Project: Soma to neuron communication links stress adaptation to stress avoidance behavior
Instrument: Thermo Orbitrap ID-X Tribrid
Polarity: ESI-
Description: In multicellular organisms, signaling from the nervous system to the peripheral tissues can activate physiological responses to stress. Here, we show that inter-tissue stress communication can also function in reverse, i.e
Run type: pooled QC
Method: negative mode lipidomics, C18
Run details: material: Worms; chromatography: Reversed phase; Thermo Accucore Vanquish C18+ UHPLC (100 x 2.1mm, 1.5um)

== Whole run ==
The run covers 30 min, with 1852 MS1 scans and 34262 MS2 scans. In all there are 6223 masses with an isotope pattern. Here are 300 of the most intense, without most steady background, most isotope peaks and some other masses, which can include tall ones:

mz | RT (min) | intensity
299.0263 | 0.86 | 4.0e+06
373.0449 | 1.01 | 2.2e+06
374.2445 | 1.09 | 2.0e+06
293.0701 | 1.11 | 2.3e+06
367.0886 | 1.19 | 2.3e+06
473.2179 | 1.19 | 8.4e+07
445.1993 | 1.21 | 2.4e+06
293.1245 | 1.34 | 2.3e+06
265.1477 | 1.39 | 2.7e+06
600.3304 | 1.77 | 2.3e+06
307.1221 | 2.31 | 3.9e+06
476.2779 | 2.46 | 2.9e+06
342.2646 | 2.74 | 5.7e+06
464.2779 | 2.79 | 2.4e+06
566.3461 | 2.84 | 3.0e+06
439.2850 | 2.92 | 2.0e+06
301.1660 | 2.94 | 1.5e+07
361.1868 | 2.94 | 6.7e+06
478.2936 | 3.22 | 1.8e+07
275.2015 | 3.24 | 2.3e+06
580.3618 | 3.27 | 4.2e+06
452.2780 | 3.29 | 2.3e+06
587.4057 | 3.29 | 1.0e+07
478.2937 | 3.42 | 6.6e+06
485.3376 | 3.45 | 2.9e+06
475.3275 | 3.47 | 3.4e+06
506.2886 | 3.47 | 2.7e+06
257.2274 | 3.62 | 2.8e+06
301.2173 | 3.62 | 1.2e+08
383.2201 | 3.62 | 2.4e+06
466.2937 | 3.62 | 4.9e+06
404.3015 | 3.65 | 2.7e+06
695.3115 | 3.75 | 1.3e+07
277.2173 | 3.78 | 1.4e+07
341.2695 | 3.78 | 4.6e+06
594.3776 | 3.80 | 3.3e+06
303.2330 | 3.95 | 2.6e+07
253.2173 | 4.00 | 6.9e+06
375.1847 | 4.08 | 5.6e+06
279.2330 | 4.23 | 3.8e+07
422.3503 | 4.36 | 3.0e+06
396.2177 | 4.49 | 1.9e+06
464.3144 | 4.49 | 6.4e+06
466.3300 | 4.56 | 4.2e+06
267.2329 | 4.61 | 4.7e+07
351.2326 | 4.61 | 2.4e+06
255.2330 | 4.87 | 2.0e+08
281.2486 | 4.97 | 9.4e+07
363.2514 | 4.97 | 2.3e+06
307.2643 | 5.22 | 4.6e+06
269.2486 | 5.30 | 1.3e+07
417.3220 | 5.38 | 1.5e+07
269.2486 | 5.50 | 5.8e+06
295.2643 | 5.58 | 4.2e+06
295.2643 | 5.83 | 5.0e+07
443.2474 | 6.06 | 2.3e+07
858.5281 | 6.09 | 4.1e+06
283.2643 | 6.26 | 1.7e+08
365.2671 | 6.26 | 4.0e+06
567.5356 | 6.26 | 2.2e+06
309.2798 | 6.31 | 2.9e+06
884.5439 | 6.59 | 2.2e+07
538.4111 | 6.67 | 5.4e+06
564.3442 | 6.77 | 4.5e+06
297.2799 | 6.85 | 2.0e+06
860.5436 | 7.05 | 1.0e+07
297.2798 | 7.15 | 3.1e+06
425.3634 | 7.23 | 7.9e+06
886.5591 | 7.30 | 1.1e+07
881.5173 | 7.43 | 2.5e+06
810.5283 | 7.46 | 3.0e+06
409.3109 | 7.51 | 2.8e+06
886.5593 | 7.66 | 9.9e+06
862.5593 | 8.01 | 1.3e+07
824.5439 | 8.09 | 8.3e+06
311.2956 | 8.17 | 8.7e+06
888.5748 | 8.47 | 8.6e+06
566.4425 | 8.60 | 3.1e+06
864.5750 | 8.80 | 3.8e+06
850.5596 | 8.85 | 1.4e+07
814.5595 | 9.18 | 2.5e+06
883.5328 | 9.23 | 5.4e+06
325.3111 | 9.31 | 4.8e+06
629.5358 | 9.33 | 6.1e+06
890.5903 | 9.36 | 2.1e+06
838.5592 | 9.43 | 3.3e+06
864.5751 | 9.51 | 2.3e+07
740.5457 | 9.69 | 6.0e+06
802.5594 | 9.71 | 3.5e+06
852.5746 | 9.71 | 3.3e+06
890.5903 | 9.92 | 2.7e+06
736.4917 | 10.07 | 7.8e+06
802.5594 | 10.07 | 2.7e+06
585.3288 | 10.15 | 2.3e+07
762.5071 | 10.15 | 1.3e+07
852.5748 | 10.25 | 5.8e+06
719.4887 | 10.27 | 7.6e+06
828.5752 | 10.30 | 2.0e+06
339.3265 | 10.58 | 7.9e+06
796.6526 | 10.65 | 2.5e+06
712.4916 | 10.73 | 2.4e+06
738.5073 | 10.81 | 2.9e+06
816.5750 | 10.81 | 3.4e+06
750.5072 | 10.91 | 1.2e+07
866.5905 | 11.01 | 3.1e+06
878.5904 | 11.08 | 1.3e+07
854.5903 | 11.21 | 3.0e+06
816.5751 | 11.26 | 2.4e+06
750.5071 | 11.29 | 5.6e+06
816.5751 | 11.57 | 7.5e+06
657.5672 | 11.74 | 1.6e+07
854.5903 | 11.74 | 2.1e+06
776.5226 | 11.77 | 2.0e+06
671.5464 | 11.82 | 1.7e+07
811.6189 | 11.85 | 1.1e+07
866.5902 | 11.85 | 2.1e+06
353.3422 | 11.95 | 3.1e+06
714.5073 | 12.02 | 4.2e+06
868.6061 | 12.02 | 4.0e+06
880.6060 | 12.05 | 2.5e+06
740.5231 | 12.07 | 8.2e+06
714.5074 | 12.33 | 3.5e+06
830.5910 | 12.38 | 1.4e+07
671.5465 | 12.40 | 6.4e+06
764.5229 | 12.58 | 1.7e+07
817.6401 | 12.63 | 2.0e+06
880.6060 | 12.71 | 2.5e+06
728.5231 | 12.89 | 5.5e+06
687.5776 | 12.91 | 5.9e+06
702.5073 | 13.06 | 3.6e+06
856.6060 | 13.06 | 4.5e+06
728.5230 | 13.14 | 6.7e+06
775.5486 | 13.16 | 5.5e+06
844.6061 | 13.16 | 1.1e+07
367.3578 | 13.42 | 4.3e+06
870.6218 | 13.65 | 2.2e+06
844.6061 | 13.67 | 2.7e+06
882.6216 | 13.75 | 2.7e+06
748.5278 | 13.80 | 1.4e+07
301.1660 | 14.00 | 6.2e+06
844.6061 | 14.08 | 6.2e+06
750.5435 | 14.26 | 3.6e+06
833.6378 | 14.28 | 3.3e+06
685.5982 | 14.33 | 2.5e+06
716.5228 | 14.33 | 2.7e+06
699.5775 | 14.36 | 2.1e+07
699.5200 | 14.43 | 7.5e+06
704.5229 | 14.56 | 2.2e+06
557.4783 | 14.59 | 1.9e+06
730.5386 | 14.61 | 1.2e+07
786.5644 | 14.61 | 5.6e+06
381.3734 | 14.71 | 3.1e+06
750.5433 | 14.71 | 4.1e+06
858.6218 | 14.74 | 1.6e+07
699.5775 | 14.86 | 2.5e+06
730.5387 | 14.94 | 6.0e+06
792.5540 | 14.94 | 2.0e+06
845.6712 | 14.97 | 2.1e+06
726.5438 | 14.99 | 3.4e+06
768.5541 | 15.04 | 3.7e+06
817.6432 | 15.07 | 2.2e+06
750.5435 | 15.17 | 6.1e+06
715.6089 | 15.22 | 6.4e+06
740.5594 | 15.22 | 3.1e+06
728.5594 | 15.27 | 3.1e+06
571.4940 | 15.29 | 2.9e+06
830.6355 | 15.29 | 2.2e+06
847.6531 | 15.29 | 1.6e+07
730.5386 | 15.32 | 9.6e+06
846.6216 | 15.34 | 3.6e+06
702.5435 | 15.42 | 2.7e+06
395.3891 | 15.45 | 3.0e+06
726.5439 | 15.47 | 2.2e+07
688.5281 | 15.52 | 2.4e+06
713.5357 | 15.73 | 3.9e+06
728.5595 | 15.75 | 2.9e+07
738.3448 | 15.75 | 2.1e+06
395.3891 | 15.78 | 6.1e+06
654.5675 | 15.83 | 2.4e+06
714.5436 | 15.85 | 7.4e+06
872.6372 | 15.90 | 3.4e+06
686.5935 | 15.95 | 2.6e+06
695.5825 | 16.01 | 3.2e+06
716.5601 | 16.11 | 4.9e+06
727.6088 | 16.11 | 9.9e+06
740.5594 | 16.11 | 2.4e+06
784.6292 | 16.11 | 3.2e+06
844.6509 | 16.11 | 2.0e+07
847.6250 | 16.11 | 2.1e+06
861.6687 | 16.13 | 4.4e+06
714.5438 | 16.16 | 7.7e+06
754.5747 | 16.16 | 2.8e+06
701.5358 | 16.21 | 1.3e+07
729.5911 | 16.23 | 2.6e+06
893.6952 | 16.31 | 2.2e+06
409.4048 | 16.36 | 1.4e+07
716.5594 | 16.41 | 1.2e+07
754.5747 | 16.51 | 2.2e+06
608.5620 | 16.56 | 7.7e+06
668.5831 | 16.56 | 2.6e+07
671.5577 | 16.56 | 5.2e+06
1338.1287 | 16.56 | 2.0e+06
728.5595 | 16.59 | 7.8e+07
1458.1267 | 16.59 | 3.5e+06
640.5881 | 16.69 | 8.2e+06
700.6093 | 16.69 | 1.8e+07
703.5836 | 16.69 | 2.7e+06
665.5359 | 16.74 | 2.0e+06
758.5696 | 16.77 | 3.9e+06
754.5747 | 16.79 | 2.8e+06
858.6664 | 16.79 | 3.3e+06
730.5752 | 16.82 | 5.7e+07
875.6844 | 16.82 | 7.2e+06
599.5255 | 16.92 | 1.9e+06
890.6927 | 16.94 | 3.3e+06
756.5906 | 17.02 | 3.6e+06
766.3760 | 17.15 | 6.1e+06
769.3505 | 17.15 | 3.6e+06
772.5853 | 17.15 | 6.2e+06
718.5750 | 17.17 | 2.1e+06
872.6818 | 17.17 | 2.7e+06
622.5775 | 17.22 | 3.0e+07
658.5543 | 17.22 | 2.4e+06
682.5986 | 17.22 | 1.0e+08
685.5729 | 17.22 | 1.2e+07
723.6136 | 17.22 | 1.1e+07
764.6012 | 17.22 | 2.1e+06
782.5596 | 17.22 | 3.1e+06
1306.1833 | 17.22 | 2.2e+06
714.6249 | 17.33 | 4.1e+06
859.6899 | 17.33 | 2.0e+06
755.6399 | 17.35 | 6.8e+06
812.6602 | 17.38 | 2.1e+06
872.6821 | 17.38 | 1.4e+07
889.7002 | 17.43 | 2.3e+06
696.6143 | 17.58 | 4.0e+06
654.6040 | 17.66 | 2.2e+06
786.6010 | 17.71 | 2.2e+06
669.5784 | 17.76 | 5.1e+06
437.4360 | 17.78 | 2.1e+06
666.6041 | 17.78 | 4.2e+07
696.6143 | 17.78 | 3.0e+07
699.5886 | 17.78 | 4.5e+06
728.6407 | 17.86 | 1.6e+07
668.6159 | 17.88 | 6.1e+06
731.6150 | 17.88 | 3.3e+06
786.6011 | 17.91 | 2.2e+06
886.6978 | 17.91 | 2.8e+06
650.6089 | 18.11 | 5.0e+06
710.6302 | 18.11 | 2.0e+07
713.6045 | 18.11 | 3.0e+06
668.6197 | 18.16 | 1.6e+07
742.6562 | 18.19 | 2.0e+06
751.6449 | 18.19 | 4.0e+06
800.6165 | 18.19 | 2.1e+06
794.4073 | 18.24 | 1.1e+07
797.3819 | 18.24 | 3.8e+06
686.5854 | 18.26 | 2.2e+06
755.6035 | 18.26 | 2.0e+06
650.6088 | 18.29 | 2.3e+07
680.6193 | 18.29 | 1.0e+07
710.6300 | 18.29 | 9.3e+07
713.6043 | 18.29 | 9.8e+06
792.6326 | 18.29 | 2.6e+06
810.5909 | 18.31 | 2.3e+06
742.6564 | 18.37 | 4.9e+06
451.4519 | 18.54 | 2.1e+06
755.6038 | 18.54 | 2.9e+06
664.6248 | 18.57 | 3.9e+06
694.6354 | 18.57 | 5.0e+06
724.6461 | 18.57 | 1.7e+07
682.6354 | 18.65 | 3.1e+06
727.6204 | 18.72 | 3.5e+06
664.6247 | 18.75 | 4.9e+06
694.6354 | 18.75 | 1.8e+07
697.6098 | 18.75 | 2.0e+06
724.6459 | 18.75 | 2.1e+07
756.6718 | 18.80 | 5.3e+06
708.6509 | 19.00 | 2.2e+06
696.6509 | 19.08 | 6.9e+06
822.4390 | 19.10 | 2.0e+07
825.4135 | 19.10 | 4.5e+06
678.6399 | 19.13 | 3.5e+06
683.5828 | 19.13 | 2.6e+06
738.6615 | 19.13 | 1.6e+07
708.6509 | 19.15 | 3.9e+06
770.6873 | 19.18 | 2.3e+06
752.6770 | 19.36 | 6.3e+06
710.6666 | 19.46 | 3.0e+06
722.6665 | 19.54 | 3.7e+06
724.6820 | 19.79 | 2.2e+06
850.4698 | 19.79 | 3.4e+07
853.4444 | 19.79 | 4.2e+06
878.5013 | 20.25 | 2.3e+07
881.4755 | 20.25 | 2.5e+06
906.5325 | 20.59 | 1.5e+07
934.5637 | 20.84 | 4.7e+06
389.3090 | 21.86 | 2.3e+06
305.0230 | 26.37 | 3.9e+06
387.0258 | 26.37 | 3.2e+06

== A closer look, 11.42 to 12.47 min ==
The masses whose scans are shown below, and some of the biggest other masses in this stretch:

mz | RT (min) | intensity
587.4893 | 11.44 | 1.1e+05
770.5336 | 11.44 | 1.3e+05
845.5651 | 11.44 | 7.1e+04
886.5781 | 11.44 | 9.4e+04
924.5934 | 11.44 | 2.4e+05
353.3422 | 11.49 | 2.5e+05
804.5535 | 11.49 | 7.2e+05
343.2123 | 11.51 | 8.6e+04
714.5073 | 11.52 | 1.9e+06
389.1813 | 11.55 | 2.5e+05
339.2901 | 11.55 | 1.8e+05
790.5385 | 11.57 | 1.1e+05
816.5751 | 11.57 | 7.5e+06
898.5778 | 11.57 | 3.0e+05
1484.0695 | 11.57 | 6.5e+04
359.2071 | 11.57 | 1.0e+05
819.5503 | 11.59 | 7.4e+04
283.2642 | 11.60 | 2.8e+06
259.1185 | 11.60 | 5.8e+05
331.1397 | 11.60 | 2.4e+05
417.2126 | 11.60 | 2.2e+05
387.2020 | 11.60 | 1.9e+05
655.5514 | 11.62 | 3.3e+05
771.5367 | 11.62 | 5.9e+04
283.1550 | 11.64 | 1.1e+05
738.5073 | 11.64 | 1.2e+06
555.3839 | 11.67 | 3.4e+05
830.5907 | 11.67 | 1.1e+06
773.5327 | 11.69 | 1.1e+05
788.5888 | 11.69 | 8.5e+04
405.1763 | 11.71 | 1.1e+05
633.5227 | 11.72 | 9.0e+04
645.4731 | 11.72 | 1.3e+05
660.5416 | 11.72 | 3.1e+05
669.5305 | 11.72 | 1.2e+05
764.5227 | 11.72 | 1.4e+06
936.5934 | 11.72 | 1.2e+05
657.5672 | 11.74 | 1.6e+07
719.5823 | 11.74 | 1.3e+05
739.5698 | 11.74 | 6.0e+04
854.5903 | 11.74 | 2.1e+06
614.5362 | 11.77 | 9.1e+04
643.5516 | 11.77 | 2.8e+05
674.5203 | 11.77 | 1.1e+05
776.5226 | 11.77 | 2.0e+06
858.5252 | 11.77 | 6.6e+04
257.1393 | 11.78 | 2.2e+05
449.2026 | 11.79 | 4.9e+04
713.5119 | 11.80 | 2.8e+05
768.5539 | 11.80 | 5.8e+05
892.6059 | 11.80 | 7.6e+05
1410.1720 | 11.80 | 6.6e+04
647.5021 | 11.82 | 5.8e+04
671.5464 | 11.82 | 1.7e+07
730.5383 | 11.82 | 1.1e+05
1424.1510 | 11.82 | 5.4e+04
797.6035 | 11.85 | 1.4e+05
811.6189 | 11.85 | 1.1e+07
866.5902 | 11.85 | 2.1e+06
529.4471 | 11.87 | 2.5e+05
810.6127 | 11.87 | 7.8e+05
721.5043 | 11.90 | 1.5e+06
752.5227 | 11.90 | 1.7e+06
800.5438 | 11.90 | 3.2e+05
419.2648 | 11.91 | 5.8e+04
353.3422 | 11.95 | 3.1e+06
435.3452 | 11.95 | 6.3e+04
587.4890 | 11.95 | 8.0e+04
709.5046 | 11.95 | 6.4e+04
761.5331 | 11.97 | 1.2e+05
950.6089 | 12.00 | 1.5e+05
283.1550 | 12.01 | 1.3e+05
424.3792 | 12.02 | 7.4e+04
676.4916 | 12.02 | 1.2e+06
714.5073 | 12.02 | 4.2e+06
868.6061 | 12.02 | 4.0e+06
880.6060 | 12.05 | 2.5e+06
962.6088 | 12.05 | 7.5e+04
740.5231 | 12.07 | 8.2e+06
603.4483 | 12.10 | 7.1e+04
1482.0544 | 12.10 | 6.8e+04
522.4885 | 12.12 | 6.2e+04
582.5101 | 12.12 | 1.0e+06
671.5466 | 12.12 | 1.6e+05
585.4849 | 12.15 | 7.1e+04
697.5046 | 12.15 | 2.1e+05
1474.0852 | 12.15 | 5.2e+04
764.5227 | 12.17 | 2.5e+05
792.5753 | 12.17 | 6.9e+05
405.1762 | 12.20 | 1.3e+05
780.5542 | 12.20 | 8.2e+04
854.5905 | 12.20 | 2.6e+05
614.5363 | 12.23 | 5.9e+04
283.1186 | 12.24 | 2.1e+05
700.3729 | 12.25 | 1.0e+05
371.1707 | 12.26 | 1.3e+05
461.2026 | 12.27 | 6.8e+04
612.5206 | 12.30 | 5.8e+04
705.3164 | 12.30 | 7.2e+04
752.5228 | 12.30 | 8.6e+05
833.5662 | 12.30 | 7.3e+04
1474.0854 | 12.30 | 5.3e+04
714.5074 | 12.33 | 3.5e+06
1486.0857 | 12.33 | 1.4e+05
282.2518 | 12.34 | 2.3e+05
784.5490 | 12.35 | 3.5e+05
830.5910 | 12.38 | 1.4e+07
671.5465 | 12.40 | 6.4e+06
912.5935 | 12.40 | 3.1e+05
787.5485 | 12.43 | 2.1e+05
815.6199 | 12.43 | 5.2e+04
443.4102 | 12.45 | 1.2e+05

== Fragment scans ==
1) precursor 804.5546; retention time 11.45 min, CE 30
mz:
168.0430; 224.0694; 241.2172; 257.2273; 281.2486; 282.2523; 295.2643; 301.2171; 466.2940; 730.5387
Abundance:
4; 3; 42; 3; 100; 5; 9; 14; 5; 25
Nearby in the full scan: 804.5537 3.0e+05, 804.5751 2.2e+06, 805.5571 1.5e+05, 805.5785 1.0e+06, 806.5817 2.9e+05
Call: C46H79NO8P-; most likely C46H80NO8P as [M-H]-. No structure assigned.
Assigned peaks:
- 241.2172 C15H29O2-
- 281.2486 C18H33O2-
- 295.2643 C19H35O2-
- 301.2171 C20H29O2-
- 466.2940 C22H45NO7P-

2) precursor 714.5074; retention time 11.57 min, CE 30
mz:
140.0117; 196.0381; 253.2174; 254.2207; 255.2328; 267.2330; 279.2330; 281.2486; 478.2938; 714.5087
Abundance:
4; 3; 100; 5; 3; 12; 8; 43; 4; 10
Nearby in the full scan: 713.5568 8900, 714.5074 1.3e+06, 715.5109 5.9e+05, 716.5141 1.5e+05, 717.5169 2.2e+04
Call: Fragments are those of a phosphatidylethanolamine. Mass fits PE 16:1_18:1, C39H74NO8P, as [M-H]-.
Assigned peaks:
- 140.0117 C2H7NO4P-
- 253.2174 C16H29O2-
- 267.2330 C17H31O2-
- 279.2330 C18H31O2-
- 281.2486 C18H33O2-
- 478.2938 C23H45NO7P-
- 714.5087 precursor

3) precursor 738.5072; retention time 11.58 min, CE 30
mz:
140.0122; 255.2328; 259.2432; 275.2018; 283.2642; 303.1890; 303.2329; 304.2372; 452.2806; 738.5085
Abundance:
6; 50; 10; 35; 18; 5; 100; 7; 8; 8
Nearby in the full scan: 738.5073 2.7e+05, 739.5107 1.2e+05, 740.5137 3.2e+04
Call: phosphatidylethanolamine; PE 36:4; C41H74NO8P; [M-H]-. Only the total of carbons and double bonds is known.
Assigned peaks:
- 140.0122 C2H7NO4P-
- 255.2328 C16H31O2-
- 259.2432 C19H31-
- 275.2018 C18H27O2-
- 283.2642 C18H35O2-
- 303.2329 C20H31O2-
- 738.5085 precursor

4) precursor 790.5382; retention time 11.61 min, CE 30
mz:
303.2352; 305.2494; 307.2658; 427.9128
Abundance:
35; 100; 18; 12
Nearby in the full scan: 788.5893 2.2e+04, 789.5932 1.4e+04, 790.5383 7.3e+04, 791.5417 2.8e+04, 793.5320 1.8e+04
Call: C45H77NO8P-; most likely C45H78NO8P as [M-H]-. No structure assigned. Likely class: Glycerophospholipids.
Assigned peaks:
- 305.2494 C20H33O2-

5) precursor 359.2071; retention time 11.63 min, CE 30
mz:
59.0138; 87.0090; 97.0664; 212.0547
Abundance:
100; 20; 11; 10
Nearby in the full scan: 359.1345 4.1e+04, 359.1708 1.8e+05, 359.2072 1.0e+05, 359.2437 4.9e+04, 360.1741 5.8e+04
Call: Composition C18H31O7-; not identified further.
Assigned peaks:
- 59.0138 C2H3O2-
- 87.0090 C3H3O3-
- 97.0664 C6H9O-

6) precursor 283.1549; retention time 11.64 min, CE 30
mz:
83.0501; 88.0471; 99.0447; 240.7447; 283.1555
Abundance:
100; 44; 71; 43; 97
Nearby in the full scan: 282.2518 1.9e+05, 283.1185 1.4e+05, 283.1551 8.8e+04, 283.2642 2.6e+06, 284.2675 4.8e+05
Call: Composition C15H23O5-; not identified further.
Assigned peaks:
- 83.0501 C5H7O-
- 99.0447 C5H7O2-
- 283.1555 precursor

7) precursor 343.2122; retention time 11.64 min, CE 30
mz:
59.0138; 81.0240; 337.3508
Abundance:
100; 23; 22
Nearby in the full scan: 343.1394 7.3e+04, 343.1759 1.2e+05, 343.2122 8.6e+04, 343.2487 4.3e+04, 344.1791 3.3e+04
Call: Composition C18H31O6-; not identified further.
Assigned peaks:
- 59.0138 C2H3O2-

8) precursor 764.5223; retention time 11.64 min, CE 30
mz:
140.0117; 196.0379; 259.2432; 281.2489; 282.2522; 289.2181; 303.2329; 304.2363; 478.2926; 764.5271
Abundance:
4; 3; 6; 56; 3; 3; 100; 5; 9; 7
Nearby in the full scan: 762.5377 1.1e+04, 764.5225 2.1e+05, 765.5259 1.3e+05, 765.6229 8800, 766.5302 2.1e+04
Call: PE 18:1_20:4, C43H76NO8P, [M-H]-; phosphatidylethanolamine by its class-specific fragments. Chain lengths come from the fragments; sn-positions and double-bond positions are open.
Assigned peaks:
- 140.0117 C2H7NO4P-
- 259.2432 C19H31-
- 281.2489 C18H33O2-
- 303.2329 C20H31O2-
- 478.2926 C23H45NO7P-
- 764.5271 precursor

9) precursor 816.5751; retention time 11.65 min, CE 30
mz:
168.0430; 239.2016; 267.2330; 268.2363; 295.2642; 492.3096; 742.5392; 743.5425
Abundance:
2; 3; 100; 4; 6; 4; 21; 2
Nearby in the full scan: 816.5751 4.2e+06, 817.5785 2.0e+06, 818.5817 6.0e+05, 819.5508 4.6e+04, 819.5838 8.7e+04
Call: [M+CH3COO]- of PC 17:1_17:1, C42H80NO8P (rule-based lipid annotation).
Assigned peaks:
- 267.2330 C17H31O2-
- 295.2642 C19H35O2-
- 492.3096 C24H47NO7P-
- 742.5392 C41H77NO8P- (loss of C3H6O2)

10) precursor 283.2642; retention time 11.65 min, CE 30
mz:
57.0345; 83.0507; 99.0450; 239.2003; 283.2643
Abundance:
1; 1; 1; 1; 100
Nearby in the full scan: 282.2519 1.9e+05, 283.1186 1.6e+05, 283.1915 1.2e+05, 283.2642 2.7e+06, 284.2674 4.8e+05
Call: Composition C18H35O2-; not identified further. Possibly formed in the source.
Assigned peaks:
- 57.0345 C3H5O-
- 83.0507 C5H7O-
- 99.0450 C5H7O2-
- 283.2643 precursor

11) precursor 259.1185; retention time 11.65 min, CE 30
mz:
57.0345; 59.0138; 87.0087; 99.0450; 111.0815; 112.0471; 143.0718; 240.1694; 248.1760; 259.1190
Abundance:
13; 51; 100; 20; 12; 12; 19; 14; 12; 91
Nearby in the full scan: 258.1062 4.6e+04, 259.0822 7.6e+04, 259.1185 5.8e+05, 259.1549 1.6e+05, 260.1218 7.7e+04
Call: Composition C12H19O6-; not identified further.
Assigned peaks:
- 57.0345 C3H5O-
- 59.0138 C2H3O2-
- 87.0087 C3H3O3-
- 99.0450 C5H7O2-
- 111.0815 C7H11O-
- 143.0718 C7H11O3-
- 259.1190 precursor

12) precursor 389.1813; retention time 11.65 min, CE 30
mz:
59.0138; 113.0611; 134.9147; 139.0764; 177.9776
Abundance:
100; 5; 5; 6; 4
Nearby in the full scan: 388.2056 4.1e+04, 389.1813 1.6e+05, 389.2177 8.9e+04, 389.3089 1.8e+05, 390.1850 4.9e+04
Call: Composition C18H29O9-; not identified further.
Assigned peaks:
- 59.0138 C2H3O2-
- 113.0611 C6H9O2-
- 139.0764 C8H11O2-

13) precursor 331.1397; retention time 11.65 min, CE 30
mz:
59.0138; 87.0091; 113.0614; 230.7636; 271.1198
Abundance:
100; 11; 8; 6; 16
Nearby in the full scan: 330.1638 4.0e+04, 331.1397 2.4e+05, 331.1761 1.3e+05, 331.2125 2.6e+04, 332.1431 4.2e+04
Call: Composition C15H23O8-; not identified further.
Assigned peaks:
- 59.0138 C2H3O2-
- 87.0091 C3H3O3-
- 113.0614 C6H9O2-

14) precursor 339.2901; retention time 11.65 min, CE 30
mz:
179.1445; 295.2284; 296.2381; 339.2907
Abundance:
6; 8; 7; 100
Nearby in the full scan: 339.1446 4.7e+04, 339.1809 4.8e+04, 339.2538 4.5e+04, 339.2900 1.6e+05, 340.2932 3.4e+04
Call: Composition C21H39O3-; not identified further.
Assigned peaks:
- 179.1445 C12H19O-
- 295.2284 C18H31O3- (loss of C3H8)
- 339.2907 precursor

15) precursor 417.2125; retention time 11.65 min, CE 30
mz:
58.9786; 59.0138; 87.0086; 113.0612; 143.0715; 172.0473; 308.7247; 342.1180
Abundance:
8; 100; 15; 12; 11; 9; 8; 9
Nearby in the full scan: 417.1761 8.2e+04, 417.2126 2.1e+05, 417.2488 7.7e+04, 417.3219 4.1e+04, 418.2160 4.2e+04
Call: Composition C20H33O9-; not identified further.
Assigned peaks:
- 59.0138 C2H3O2-
- 87.0086 C3H3O3-
- 113.0612 C6H9O2-
- 143.0715 C7H11O3-

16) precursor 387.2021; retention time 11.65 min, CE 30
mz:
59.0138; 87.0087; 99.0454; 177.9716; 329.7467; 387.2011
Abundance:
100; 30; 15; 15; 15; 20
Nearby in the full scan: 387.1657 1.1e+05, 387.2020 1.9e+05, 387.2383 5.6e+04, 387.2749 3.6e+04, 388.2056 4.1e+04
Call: Composition C19H31O8-; not identified further.
Assigned peaks:
- 59.0138 C2H3O2-
- 87.0087 C3H3O3-
- 99.0454 C5H7O2-
- 387.2011 precursor

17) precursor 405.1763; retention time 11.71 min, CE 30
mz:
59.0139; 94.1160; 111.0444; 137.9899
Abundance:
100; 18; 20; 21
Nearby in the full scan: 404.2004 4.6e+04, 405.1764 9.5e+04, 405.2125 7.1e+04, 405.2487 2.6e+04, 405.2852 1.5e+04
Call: Composition C18H29O10-; not identified further.
Assigned peaks:
- 59.0139 C2H3O2-
- 111.0444 C6H7O2-

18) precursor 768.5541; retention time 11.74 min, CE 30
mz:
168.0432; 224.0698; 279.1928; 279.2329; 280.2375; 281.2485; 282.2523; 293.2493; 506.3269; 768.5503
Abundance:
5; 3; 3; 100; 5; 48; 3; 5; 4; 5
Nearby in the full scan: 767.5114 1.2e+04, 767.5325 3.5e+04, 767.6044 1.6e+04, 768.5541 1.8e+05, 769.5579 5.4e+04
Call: C43H79NO8P-; most likely C43H80NO8P as [M-H]-. No structure assigned.
Assigned peaks:
- 168.0432 C4H11NO4P-
- 279.2329 C18H31O2-
- 281.2485 C18H33O2-
- 293.2493 C19H33O2-
- 768.5503 precursor
Possible structures for C43H80NO8P [M-H]- (probability):
- PE-NMe2(18:2(9Z,12Z)/18:1(9Z)), CCCCCC=CCC=CCCCCCCCC(=O)OCC(COP(=O)(O)OCCN(C)C)OC(=O)CCCCCCCC=CCCCCCCCC (0.14)
- PE-NMe2(18:1(9Z)/18:2(9Z,12Z)), CCCCCC=CCC=CCCCCCCCC(=O)OC(COC(=O)CCCCCCCC=CCCCCCCCC)COP(=O)(O)OCCN(C)C (0.03)
- something else (0.83)

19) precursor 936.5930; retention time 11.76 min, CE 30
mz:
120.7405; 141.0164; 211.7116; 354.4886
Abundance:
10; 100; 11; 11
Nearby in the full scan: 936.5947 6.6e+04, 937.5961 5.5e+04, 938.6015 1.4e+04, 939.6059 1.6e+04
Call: Ion formula probably C49H88NNaO12P-. This ion alone may not settle the call.
Assigned peaks:
- 141.0164 C4H6NaO4-

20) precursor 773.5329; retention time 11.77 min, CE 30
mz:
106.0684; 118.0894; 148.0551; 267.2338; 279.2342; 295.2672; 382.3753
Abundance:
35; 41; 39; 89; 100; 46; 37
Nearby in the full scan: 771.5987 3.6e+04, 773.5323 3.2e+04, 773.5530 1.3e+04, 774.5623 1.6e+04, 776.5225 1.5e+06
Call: Ion formula probably C42H78O10P-.

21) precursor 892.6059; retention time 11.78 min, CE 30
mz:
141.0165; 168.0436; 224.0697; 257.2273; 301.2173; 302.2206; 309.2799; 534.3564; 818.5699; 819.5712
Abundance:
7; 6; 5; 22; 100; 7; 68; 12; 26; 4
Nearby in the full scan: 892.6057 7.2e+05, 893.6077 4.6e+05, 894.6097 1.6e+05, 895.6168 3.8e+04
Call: Lipid: PC 20:1_20:5 (C48H84NO8P, [M+CH3COO]-).
Assigned peaks:
- 168.0436 C4H11NO4P-
- 224.0697 C7H15NO5P-
- 257.2273 C19H29-
- 301.2173 C20H29O2-
- 309.2799 C20H37O2-
- 534.3564 C27H53NO7P-
- 818.5699 C47H81NO8P- (loss of C3H6O2)

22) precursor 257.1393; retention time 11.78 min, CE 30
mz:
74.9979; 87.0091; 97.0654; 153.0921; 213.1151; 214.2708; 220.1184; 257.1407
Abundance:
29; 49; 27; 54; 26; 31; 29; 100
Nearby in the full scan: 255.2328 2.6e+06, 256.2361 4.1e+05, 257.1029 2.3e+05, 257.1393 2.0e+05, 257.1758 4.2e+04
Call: Composition C13H21O5-; not identified further. A better scan would help confirm this. The spectrum may be mixed.
Assigned peaks:
- 87.0091 C3H3O3-
- 97.0654 C6H9O-
- 153.0921 C9H13O2-
- 257.1407 precursor

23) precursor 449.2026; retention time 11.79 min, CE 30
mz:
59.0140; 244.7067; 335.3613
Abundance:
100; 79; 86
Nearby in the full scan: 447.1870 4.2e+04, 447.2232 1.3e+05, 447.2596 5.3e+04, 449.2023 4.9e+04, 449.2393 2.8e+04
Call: Ion formula probably C20H33O11-. This ion alone may not settle the call. Much of the strong signal is not assigned to this ion.

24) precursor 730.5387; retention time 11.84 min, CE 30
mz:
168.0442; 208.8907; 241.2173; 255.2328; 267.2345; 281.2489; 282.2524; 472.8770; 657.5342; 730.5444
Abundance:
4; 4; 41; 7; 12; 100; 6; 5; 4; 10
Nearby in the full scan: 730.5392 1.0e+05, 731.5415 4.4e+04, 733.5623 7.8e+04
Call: C40H77NO8P-; most likely C40H78NO8P as [M-H]-. No structure assigned.
Assigned peaks:
- 241.2173 C15H29O2-
- 255.2328 C16H31O2-
- 281.2489 C18H33O2-
- 730.5444 precursor
Possible structures for C40H78NO8P [M-H]- (probability):
- PE-NMe2(18:1(11Z)/15:0), CCCCCCC=CCCCCCCCCCC(=O)OCC(COP(=O)(O)OCCN(C)C)OC(=O)CCCCCCCCCCCCCC (0.23)
- PE-NMe2(15:0/18:1(11Z)), CCCCCCC=CCCCCCCCCCC(=O)OC(COC(=O)CCCCCCCCCCCCCC)COP(=O)(O)OCCN(C)C (0.19)
- something else (0.58)

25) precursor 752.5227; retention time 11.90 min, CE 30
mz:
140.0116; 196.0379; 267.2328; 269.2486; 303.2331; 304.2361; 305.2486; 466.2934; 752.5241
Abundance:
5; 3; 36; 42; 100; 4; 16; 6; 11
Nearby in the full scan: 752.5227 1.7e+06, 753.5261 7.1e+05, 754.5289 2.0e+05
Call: Level 3: PE 37:4 | C42H76NO8P | [M-H]-.
Assigned peaks:
- 140.0116 C2H7NO4P-
- 267.2328 C17H31O2-
- 269.2486 C17H33O2-
- 303.2331 C20H31O2-
- 305.2486 C20H33O2-
- 466.2934 C22H45NO7P-
- 752.5241 precursor

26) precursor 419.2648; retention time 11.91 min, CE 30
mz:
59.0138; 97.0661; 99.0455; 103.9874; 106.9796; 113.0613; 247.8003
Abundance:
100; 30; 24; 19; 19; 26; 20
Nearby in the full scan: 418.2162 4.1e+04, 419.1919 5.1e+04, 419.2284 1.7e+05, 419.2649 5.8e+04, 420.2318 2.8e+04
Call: Formula candidates: C21H39O8- 0.75. If C21H39O8-: assigned product ions: 113.0613 C6H9O2-, 99.0455 C5H7O2-, 97.0661 C6H9O-, 59.0138 C2H3O2-. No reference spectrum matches. The spectrum may be mixed.

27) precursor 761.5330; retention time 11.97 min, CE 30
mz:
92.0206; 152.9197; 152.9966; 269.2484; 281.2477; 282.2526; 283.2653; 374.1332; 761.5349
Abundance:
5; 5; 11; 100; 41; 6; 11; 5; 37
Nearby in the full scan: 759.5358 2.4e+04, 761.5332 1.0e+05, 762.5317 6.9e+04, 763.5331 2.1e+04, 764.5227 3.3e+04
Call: phosphatidylglycerol (or its isomer BMP); PG 17:0_18:1; C41H79O10P; [M-H]-.
Assigned peaks:
- 152.9966 C3H6O5P-
- 269.2484 C17H33O2-
- 281.2477 C18H33O2-
- 761.5349 precursor

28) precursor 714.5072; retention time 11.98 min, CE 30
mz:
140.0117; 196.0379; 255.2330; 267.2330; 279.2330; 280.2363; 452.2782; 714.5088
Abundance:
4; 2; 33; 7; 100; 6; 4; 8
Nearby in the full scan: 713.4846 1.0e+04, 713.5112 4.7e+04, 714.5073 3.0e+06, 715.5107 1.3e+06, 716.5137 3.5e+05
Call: [M-H]- of PE 16:0_18:2, C39H74NO8P (rule-based lipid annotation). Chain lengths come from the fragments; sn-positions and double-bond positions are open.
Assigned peaks:
- 255.2330 C16H31O2-
- 267.2330 C17H31O2-
- 279.2330 C18H31O2-
- 452.2782 C21H43NO7P-
- 714.5088 precursor

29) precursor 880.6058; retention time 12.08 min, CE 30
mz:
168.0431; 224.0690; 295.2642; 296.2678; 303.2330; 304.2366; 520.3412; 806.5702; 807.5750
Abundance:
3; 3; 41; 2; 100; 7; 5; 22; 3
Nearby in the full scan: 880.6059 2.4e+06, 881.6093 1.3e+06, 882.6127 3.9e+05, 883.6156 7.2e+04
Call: Lipid: PC 19:1_20:4 (C47H84NO8P, [M+CH3COO]-). Chain lengths come from the fragments; sn-positions and double-bond positions are open.
Assigned peaks:
- 295.2642 C19H35O2-
- 303.2330 C20H31O2-
- 520.3412 C26H51NO7P-
- 806.5702 C46H81NO8P- (loss of C3H6O2)

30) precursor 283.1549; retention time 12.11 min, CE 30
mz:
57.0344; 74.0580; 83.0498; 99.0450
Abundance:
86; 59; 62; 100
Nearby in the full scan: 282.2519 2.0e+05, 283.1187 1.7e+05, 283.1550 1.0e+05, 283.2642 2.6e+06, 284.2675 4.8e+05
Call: Composition C15H23O5-; not identified further.
Assigned peaks:
- 57.0344 C3H5O-
- 83.0498 C5H7O-
- 99.0450 C5H7O2-

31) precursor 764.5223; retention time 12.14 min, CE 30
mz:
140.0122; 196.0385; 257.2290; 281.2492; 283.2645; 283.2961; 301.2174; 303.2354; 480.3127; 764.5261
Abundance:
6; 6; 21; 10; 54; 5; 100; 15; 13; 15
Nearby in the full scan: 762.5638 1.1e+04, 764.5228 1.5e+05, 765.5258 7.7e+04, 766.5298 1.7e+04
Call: PE 18:0_20:5, C43H76NO8P, [M-H]-; phosphatidylethanolamine by its class-specific fragments.
Assigned peaks:
- 140.0122 C2H7NO4P-
- 196.0385 C5H11NO5P-
- 281.2492 C18H33O2-
- 283.2645 C18H35O2-
- 301.2174 C20H29O2-
- 764.5261 precursor

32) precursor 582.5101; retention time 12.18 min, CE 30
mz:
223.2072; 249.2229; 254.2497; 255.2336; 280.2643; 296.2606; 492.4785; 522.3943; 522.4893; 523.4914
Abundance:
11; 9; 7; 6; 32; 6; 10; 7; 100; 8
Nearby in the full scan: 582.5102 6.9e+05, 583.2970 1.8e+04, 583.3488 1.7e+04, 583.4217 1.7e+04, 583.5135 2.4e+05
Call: [M+CH3COO]- of Cer 33:1;O2, C33H65NO3.
Assigned peaks:
- 223.2072 C15H27O-
- 249.2229 C17H29O-
- 254.2497 C16H32NO-
- 255.2336 C16H31O2-
- 280.2643 C18H34NO-
- 492.4785 C32H62NO2- (loss of C3H6O3)
- 522.4893 C33H64NO3- (loss of C2H4O2)

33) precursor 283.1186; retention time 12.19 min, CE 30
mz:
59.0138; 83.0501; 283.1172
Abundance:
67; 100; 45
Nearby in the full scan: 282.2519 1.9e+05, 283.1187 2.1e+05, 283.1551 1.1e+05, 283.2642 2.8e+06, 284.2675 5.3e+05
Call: Composition C14H19O6-; not identified further.
Assigned peaks:
- 59.0138 C2H3O2-
- 83.0501 C5H7O-
- 283.1172 precursor

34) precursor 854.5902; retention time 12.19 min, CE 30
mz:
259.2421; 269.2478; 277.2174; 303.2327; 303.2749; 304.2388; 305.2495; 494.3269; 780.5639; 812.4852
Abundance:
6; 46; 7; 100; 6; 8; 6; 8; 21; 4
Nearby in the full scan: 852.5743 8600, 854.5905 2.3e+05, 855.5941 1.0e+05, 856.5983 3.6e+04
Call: C47H85NO10P-; most likely C45H82NO8P as [M+CH3COO]-. No structure assigned.
Assigned peaks:
- 269.2478 C17H33O2-
- 277.2174 C18H29O2-
- 303.2327 C20H31O2-
- 305.2495 C20H33O2-

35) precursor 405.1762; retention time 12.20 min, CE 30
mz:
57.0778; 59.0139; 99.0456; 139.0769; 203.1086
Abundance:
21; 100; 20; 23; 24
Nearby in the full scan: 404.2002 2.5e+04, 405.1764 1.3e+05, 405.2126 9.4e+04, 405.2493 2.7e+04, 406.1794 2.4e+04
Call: Composition C18H29O10-; not identified further.
Assigned peaks:
- 59.0139 C2H3O2-
- 99.0456 C5H7O2-
- 139.0769 C8H11O2-
- 203.1086 C13H15O2-

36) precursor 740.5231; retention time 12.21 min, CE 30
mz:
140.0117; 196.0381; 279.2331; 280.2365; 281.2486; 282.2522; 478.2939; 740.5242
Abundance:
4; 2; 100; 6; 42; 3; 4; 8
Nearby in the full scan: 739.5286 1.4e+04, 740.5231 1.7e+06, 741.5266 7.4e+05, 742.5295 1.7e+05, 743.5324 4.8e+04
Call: Fragments are those of a phosphatidylethanolamine. Mass fits PE 18:1_18:2, C41H76NO8P, as [M-H]-. Double-bond positions are not determined.
Assigned peaks:
- 279.2331 C18H31O2-
- 281.2486 C18H33O2-
- 478.2939 C23H45NO7P-
- 740.5242 precursor

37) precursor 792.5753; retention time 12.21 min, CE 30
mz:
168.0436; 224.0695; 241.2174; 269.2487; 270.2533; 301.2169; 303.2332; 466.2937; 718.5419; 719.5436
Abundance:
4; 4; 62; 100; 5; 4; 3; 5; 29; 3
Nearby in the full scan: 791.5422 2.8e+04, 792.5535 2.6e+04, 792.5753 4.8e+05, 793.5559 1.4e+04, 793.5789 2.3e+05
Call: The fragments point to phosphatidylcholine: PC 15:0_17:0, C40H80NO8P, [M+CH3COO]-. Branching and the place of the chain on the backbone are not determined.
Assigned peaks:
- 241.2174 C15H29O2-
- 269.2487 C17H33O2-
- 466.2937 C22H45NO7P-

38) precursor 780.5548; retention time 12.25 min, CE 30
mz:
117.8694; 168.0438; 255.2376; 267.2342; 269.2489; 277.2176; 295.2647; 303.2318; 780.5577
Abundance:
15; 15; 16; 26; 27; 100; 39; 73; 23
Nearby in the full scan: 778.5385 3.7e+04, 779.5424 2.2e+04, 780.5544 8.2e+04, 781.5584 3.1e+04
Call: C44H79NO8P-; most likely C44H80NO8P as [M-H]-. No structure assigned.
Assigned peaks:
- 168.0438 C4H11NO4P-
- 269.2489 C17H33O2-
- 277.2176 C18H29O2-
- 295.2647 C19H35O2-
- 780.5577 precursor

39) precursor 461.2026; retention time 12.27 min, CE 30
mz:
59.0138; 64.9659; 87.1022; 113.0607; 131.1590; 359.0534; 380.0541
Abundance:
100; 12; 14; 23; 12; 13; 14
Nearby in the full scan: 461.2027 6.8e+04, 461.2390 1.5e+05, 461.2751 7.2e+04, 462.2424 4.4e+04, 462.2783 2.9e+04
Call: Composition C21H33O11-; not identified further. A better scan would help confirm this. The spectrum may be mixed.
Assigned peaks:
- 59.0138 C2H3O2-
- 113.0607 C6H9O2-

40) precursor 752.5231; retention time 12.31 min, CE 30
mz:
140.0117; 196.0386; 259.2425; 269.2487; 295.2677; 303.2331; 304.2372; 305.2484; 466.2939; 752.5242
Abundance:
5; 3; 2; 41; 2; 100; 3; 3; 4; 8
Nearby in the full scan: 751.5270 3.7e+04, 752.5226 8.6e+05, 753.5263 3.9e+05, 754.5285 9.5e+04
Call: phosphatidylethanolamine; PE 17:0_20:4; C42H76NO8P; [M-H]-.
Assigned peaks:
- 140.0117 C2H7NO4P-
- 269.2487 C17H33O2-
- 303.2331 C20H31O2-
- 466.2939 C22H45NO7P-
- 752.5242 precursor

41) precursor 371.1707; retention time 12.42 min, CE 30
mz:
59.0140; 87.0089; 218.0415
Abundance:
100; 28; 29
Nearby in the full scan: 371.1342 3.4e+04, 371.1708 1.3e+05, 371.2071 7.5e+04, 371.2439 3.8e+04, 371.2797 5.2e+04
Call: Ion formula probably C18H27O8-. The spectrum may be mixed.
Assigned peaks:
- 59.0140 C2H3O2-
- 87.0089 C3H3O3-

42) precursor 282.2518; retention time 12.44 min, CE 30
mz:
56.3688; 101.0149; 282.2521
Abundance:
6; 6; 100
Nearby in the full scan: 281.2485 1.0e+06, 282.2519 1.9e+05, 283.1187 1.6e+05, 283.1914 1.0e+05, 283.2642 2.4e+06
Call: Ion formula probably C18H33O2-. The selected precursor is its M+1 isotope peak.

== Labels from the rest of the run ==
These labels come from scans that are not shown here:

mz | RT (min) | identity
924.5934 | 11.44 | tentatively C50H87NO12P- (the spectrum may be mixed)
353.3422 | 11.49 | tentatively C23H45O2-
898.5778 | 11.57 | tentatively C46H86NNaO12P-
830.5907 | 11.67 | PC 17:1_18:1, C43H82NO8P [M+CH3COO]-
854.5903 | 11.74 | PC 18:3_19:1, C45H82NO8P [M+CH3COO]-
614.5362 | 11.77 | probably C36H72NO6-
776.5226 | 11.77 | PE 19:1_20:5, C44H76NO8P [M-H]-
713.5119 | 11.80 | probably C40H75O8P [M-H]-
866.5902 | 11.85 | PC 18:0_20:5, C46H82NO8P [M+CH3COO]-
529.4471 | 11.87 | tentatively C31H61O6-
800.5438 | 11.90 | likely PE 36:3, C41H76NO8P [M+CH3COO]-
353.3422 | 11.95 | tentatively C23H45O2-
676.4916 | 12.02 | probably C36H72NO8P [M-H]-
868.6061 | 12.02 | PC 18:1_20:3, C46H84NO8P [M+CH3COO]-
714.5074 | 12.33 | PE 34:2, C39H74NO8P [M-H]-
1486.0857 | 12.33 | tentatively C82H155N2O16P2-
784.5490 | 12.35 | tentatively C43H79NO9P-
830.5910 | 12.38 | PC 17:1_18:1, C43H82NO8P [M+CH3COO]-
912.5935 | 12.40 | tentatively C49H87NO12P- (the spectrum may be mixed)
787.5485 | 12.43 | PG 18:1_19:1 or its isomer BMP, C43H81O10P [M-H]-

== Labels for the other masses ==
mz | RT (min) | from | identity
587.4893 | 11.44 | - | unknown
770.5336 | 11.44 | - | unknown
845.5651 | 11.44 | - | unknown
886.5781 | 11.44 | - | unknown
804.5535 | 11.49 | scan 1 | probably C46H80NO8P [M-H]-
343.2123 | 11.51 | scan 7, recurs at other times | C18H31O6- (perhaps background, or a peak's tail)
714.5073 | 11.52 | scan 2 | PE 16:1_18:1, C39H74NO8P [M-H]-
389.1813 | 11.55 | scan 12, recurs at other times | C18H29O9- (perhaps background, or a peak's tail)
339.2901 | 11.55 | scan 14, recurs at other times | C21H39O3- (perhaps background, or a peak's tail)
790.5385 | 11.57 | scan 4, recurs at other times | probably C45H78NO8P [M-H]- (perhaps background, or a peak's tail)
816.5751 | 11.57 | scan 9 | PC 17:1_17:1, C42H80NO8P [M+CH3COO]-
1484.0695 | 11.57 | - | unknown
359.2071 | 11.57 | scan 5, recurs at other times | C18H31O7- (perhaps background, or a peak's tail)
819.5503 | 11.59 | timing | probably [M+NO3]- of the molecule that gives 816.5751 (PC 17:1_17:1)
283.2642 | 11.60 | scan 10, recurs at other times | C18H35O2- (perhaps background, or a peak's tail)
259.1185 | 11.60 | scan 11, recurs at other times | C12H19O6- (perhaps background, or a peak's tail)
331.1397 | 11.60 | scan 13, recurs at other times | C15H23O8- (perhaps background, or a peak's tail)
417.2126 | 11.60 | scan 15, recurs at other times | C20H33O9- (perhaps background, or a peak's tail)
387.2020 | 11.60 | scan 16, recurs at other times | C19H31O8- (perhaps background, or a peak's tail)
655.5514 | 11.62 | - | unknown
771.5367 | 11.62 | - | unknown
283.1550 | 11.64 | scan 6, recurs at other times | C15H23O5- (perhaps background, or a peak's tail)
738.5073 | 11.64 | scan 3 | PE 36:4, C41H74NO8P [M-H]-
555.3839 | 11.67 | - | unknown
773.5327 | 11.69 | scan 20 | tentatively C42H78O10P-
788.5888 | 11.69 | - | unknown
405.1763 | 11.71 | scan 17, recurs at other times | C18H29O10- (perhaps background, or a peak's tail)
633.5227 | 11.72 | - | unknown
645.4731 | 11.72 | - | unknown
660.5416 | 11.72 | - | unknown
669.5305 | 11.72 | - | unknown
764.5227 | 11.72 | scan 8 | PE 18:1_20:4, C43H76NO8P [M-H]-
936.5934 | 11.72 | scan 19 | tentatively C49H88NNaO12P-
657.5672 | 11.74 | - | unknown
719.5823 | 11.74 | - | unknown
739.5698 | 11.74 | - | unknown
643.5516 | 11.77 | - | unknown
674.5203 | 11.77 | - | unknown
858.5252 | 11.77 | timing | probably [M-H+CH3COONa]- of the molecule that gives 776.5226 (PE 19:1_20:5)
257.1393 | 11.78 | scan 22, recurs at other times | probably C13H21O5- (the spectrum may be mixed) (perhaps background, or a peak's tail)
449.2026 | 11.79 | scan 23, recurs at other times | tentatively C20H33O11- (the spectrum may be mixed) (perhaps background, or a peak's tail)
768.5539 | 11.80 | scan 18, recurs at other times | probably C43H80NO8P [M-H]- (perhaps background, or a peak's tail)
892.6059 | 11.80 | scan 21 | PC 20:1_20:5, C48H84NO8P [M+CH3COO]-
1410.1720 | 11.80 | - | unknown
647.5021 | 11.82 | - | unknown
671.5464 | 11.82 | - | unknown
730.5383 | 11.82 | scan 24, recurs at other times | probably C40H78NO8P [M-H]- (perhaps background, or a peak's tail)
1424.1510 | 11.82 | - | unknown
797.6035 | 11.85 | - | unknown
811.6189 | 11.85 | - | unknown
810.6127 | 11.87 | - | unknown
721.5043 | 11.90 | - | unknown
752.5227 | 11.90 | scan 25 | PE 37:4, C42H76NO8P [M-H]-
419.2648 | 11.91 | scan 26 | unknown
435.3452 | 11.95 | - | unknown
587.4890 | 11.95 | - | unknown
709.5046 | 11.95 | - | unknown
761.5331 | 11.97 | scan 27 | PG 17:0_18:1 or its isomer BMP, C41H79O10P [M-H]-
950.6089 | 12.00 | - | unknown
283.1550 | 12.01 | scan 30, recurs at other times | C15H23O5- (perhaps background, or a peak's tail)
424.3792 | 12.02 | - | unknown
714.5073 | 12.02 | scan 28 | PE 16:0_18:2, C39H74NO8P [M-H]-
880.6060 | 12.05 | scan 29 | PC 19:1_20:4, C47H84NO8P [M+CH3COO]-
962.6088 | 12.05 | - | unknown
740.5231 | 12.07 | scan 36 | PE 18:1_18:2, C41H76NO8P [M-H]-
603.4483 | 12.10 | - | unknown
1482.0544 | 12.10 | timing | probably [2M-H]- of the molecule that gives 740.5231 (PE 18:1_18:2)
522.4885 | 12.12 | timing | probably [M-H]- of the molecule that gives 582.5101 (Cer 33:1;O2)
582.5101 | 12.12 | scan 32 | Cer 33:1;O2, C33H65NO3 [M+CH3COO]-
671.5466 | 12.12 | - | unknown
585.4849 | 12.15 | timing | probably [M+NO3]- of the molecule that gives 582.5101 (Cer 33:1;O2)
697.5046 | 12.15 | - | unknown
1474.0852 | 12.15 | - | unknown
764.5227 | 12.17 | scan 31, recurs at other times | PE 18:0_20:5, C43H76NO8P [M-H]- (perhaps background, or a peak's tail)
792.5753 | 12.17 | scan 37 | PC 15:0_17:0, C40H80NO8P [M+CH3COO]-
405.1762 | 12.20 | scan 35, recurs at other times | C18H29O10- (perhaps background, or a peak's tail)
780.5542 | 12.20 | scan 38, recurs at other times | probably C44H80NO8P [M-H]- (perhaps background, or a peak's tail)
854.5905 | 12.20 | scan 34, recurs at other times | probably C45H82NO8P [M+CH3COO]- (perhaps background, or a peak's tail)
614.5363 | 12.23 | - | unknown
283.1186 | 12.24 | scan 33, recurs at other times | C14H19O6- (perhaps background, or a peak's tail)
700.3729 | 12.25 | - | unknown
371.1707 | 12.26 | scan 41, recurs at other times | tentatively C18H27O8- (the spectrum may be mixed) (perhaps background, or a peak's tail)
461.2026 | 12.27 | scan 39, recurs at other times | probably C21H33O11- (the spectrum may be mixed) (perhaps background, or a peak's tail)
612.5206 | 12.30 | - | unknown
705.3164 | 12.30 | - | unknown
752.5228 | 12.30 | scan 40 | PE 17:0_20:4, C42H76NO8P [M-H]-
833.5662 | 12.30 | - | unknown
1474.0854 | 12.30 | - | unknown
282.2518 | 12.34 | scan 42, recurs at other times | perhaps an isotope peak of C18H33O2- (perhaps background, or a peak's tail)
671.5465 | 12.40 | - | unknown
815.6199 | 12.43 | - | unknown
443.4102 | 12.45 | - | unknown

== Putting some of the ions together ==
- At 11.57 min, 2 masses probably come from one molecule, PC 17:1_17:1 (C42H80NO8P): 816.5751 [M+CH3COO]- and 819.5503 [M+NO3]-.
- At 11.77 min, 2 masses probably come from one molecule, PE 19:1_20:5 (C44H76NO8P): 776.5226 [M-H]- and 858.5252 [M-H+CH3COONa]-.
- At 12.07 min, 2 masses probably come from one molecule, PE 18:1_18:2 (C41H76NO8P): 740.5231 [M-H]- and 1482.0544 [2M-H]-.
- At 12.12 min, 3 masses probably come from one molecule, Cer 33:1;O2 (C33H65NO3): 582.5101 [M+CH3COO]-, 522.4885 [M-H]- and 585.4849 [M+NO3]-.